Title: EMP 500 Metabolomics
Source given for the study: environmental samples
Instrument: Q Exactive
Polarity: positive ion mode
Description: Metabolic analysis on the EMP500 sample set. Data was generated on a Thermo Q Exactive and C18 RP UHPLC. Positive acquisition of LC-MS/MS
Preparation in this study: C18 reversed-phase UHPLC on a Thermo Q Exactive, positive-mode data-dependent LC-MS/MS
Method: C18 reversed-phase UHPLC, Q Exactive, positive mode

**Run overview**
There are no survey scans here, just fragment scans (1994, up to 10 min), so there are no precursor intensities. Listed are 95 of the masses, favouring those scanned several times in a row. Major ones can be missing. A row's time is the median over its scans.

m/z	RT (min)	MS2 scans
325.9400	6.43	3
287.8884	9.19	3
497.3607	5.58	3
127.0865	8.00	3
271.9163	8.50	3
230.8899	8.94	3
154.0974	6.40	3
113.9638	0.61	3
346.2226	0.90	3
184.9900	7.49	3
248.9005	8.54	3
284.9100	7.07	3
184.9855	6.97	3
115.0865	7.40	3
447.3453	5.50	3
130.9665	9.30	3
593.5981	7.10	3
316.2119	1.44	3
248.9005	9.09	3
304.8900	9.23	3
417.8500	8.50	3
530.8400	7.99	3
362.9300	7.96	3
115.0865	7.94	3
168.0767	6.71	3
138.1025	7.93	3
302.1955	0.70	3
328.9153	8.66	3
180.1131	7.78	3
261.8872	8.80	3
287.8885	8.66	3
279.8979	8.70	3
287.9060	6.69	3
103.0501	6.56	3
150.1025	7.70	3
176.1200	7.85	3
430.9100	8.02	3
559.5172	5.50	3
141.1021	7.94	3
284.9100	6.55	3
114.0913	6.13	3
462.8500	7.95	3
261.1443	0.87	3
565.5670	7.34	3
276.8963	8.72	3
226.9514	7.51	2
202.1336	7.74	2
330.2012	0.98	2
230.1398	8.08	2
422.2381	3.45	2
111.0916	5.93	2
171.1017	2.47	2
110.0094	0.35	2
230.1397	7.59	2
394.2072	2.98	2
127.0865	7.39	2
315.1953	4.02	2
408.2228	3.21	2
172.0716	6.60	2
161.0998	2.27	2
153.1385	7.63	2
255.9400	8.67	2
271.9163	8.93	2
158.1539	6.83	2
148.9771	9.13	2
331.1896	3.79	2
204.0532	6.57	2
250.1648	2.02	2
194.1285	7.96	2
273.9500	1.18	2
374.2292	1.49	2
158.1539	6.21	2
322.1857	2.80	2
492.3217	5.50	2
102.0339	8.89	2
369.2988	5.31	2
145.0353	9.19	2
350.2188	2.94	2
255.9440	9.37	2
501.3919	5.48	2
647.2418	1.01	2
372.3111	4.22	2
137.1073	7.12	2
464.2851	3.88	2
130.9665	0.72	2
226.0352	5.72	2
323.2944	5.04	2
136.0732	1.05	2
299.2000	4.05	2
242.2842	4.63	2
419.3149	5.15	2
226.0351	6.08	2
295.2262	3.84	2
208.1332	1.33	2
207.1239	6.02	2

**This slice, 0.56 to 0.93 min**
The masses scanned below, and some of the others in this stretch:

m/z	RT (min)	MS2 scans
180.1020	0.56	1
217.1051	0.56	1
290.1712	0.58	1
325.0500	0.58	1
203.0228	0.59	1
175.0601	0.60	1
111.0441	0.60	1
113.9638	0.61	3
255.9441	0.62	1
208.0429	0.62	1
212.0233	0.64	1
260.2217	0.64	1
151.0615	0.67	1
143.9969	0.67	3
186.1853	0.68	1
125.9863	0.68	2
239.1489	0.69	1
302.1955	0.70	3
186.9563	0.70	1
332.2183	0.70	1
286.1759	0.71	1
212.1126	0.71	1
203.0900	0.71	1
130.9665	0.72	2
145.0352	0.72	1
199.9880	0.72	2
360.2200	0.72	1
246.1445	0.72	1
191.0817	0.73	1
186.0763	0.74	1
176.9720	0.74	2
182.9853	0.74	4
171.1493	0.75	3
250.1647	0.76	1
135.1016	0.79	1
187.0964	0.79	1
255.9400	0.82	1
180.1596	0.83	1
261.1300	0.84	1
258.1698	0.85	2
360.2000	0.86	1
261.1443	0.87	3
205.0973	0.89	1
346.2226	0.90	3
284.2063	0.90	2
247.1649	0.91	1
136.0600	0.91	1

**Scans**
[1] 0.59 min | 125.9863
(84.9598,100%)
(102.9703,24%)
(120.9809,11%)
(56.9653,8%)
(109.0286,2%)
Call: Probably not a sample metabolite as such: calcium adduct ion, CaC3H4NO2+.

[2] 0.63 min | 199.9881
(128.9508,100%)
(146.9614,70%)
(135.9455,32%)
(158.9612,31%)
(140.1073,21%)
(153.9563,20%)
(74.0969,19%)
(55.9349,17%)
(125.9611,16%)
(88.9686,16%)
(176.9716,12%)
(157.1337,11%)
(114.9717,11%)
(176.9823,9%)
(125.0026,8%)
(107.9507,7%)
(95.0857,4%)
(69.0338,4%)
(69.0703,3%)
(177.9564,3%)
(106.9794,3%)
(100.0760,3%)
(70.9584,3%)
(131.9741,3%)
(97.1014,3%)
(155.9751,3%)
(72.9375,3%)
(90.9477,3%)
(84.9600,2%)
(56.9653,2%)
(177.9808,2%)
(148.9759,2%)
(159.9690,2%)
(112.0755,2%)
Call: Likely inorganic or metal-containing ion.

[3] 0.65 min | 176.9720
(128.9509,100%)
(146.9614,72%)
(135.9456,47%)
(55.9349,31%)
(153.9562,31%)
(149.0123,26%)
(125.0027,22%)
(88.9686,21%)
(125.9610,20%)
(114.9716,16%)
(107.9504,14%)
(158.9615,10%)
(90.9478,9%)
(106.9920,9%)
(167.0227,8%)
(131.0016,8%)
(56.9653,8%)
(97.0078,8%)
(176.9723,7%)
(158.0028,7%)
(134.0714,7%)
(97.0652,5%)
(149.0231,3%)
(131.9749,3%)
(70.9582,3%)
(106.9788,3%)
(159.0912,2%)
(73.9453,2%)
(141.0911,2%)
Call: Likely inorganic or metal-containing ion.

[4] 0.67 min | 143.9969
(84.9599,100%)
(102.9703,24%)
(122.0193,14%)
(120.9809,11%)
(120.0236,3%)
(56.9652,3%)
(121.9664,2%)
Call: Likely inorganic or metal-containing ion.

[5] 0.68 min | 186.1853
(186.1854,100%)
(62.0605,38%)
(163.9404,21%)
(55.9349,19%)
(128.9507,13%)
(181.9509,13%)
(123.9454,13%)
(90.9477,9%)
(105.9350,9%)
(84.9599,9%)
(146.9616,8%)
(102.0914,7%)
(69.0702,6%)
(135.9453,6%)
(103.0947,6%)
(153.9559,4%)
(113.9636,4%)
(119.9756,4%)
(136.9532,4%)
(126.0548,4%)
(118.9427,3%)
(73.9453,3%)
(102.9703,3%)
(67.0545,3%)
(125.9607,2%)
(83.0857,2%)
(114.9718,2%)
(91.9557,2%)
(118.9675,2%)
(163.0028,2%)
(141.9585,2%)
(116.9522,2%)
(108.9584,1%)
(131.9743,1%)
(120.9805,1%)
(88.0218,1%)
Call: Composition C11H24NO+; not identified further. This scan alone may not settle the call.

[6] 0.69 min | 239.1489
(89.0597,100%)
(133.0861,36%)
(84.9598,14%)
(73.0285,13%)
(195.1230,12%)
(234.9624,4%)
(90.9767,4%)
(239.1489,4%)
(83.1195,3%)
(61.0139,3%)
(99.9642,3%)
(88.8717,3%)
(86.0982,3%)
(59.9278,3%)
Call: Fragments: 195.1230 C8H19O5+, 133.0861 C6H13O3+, 89.0597 C4H9O2+, 73.0285 C3H5O2+. Likely pentaethylene glycol, OCCOCCOCCOCCOCCO (C10H22O6, [M+H]+). Likely class: Organooxygen compounds.
Chance of each structure for C10H22O6 [M+H]+: pentaethylene glycol, OCCOCCOCCOCCOCCO 0.85; none of these 0.15

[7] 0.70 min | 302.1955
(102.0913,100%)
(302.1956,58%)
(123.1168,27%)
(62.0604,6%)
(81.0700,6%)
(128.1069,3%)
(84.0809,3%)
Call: Assigned ions: 123.1168 C9H15+, 102.0913 C5H12NO+. [M+H]+ of C15H27NO5; best candidate, uncertain: CC1(C)CC(OC(=O)CCC(=O)O)CC(C)(C)N1CCO.
Chance of each structure for C15H27NO5 [M+H]+: CC1(C)CC(OC(=O)CCC(=O)O)CC(C)(C)N1CCO 0.66; CC1(C)CC(O)CC(C)(C)N1CCOC(=O)CCC(=O)O 0.05; CCON1C(C)(C)CC(OC(=O)CCC(=O)O)CC1(C)C 0.04; CC(O)N1C(C)(C)CC(OC(=O)CCC(=O)O)CC1(C)C 0.03; none of these 0.22

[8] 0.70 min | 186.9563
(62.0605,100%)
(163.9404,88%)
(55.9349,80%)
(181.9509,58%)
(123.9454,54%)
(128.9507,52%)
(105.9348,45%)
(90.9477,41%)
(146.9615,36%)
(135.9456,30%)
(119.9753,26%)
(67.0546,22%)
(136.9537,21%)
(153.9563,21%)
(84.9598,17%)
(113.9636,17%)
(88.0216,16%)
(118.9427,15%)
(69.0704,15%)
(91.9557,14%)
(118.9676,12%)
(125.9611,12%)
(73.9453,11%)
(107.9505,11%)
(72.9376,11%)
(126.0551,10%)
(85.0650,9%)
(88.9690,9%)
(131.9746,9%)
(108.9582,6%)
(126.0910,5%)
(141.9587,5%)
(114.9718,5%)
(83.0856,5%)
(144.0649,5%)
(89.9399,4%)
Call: Likely inorganic or metal-containing ion.

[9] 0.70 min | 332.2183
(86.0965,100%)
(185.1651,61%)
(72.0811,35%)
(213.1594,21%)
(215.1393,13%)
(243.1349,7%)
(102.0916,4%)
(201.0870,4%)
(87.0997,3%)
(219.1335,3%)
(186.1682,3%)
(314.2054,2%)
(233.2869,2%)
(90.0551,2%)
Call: Peaks explained: 185.1651 C10H21N2O+, 86.0965 C5H12N+. [M+H]+ of C15H29N3O5; a weak lead is Leu-Val-Thr, CC(C)CC(N)C(=O)NC(C(=O)NC(C(=O)O)C(C)O)C(C)C or something close to it. Likely class: Polypeptides.
Chance of each structure for C15H29N3O5 [M+H]+: Leu-Val-Thr, CC(C)CC(N)C(=O)NC(C(=O)NC(C(=O)O)C(C)O)C(C)C 0.09; Val-Leu-Thr, CC(C)CC(NC(=O)C(N)C(C)C)C(=O)NC(C(=O)O)C(C)O 0.05; Ile-Val-Thr, CCC(C)C(N)C(=O)NC(C(=O)NC(C(=O)O)C(C)O)C(C)C 0.04; none of these 0.82

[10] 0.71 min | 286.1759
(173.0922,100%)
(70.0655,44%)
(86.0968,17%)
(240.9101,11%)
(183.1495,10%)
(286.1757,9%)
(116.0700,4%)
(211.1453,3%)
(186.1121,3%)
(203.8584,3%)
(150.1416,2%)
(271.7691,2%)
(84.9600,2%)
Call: Assigned ions: 173.0922 C7H13N2O3+, 70.0655 C4H8N+. [M+H]+ of C13H23N3O4; a weak lead is Ile-Pro-Gly, CCC(C)C(N)C(=O)N1CCCC1C(=O)NCC(=O)O or something close to it. Likely class: Carboxylic acids and derivatives.

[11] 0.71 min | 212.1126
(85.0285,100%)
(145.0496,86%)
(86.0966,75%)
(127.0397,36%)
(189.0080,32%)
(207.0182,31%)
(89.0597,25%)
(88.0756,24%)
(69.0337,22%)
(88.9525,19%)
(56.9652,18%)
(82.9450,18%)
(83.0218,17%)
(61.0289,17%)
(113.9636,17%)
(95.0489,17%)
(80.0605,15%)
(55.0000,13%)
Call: Peaks explained: 145.0496 C6H9O4+, 127.0397 C6H7O3+, 89.0597 C4H9O2+, 88.0756 C4H10NO+, 86.0966 C5H12N+, 85.0285 C4H5O2+. Best ion formula, uncertain: C7H18NO6+.

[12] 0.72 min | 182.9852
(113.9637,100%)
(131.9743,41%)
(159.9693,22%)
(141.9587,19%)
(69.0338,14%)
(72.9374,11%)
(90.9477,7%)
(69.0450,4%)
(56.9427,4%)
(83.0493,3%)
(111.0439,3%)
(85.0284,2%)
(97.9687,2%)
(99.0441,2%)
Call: Likely inorganic or metal-containing ion.

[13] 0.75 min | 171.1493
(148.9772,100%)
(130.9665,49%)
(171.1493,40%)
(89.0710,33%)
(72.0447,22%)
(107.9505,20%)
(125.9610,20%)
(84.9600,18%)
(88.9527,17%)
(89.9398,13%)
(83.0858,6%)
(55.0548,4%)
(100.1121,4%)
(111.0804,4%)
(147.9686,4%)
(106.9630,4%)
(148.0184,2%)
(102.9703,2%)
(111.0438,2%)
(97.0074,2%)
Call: Fragment formulas: 89.0710 C3H9N2O+, 72.0447 C3H6NO+. Best ion formula, uncertain: C9H19N2O+. Some main peaks are unassigned, so the spectrum may be mixed.

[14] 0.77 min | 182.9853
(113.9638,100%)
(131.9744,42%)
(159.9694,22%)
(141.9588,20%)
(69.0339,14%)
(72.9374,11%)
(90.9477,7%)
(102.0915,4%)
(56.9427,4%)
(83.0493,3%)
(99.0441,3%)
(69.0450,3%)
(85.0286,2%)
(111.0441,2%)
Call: Likely inorganic or metal-containing ion.

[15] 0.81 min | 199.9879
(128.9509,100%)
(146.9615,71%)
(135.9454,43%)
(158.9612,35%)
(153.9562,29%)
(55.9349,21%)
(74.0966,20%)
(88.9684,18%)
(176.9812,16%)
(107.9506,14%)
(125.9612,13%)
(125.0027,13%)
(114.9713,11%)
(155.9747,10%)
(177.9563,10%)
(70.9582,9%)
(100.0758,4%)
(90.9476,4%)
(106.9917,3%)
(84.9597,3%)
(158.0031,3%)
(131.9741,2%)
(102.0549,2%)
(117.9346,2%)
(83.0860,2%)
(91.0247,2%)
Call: Likely inorganic or metal-containing ion.

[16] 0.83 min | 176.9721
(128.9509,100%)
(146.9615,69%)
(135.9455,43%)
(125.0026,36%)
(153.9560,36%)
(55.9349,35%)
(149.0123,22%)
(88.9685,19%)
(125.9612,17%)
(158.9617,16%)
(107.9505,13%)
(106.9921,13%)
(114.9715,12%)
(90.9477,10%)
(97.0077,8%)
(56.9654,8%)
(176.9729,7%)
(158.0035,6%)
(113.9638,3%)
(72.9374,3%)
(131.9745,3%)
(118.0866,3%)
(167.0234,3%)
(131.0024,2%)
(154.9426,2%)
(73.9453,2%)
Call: Likely inorganic or metal-containing ion.

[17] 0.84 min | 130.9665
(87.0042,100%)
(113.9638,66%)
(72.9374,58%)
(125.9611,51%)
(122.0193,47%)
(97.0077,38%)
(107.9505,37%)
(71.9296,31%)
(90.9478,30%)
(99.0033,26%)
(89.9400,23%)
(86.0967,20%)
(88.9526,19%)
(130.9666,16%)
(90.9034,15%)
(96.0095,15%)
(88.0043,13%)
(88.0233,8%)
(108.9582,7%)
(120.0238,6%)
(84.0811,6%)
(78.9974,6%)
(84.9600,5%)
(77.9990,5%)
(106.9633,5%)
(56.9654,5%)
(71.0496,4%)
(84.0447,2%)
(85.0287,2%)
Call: Probably not a sample metabolite as such: iron adduct ion, FeC2H5NO2+.

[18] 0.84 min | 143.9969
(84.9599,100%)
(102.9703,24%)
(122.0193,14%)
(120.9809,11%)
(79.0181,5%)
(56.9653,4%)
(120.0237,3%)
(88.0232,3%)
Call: Likely inorganic or metal-containing ion.

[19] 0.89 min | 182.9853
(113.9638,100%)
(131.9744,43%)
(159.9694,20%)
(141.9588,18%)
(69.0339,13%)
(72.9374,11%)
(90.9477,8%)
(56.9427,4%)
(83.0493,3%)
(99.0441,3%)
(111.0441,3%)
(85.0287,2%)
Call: Likely inorganic or metal-containing ion.

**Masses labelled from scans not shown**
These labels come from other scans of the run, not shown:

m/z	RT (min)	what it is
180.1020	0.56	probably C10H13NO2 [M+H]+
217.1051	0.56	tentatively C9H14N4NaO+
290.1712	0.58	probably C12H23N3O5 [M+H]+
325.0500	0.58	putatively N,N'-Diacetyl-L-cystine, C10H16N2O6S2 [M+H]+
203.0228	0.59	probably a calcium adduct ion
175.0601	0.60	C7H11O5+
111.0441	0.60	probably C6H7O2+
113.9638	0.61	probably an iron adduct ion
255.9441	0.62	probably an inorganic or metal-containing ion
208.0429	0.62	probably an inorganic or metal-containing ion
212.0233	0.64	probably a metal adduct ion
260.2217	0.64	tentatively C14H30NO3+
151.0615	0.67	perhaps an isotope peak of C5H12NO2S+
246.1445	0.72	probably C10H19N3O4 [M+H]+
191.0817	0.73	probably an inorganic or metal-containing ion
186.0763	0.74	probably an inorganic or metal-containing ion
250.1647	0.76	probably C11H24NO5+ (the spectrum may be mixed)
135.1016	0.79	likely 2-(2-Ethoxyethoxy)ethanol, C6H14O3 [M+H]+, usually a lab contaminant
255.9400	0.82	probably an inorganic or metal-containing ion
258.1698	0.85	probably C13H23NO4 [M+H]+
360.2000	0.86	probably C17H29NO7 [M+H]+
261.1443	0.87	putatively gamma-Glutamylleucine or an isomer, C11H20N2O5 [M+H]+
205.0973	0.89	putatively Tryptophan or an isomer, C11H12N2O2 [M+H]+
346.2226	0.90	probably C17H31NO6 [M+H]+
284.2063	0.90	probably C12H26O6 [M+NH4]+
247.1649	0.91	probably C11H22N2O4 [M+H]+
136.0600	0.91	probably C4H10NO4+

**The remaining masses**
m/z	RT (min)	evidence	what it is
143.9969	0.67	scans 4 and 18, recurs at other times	probably an inorganic or metal-containing ion (perhaps background, or a peak's tail)
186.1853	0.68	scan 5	probably C11H24NO+
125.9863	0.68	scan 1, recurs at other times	probably a calcium adduct ion (perhaps background, or a peak's tail)
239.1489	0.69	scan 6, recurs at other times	likely pentaethylene glycol, C10H22O6 [M+H]+, usually a lab contaminant (perhaps background, or a peak's tail)
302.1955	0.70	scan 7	tentatively CC1(C)CC(OC(=O)CCC(=O)O)CC(C)(C)N1CCO, C15H27NO5 [M+H]+, usually a lab contaminant
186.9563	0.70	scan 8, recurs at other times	probably an inorganic or metal-containing ion (perhaps background, or a peak's tail)
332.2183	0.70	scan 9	tentatively Leu-Val-Thr or an isomer, C15H29N3O5 [M+H]+
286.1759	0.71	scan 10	tentatively Ile-Pro-Gly or an isomer, C13H23N3O4 [M+H]+
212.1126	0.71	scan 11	tentatively C7H18NO6+
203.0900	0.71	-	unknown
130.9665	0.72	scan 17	probably an iron adduct ion
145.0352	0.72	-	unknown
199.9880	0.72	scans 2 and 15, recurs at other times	probably an inorganic or metal-containing ion (perhaps background, or a peak's tail)
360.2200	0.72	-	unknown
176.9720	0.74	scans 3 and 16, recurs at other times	probably an inorganic or metal-containing ion (perhaps background, or a peak's tail)
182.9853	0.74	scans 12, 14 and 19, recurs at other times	probably an inorganic or metal-containing ion (perhaps background, or a peak's tail)
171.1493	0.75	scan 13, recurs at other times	tentatively C9H19N2O+ (the spectrum may be mixed) (perhaps background, or a peak's tail)
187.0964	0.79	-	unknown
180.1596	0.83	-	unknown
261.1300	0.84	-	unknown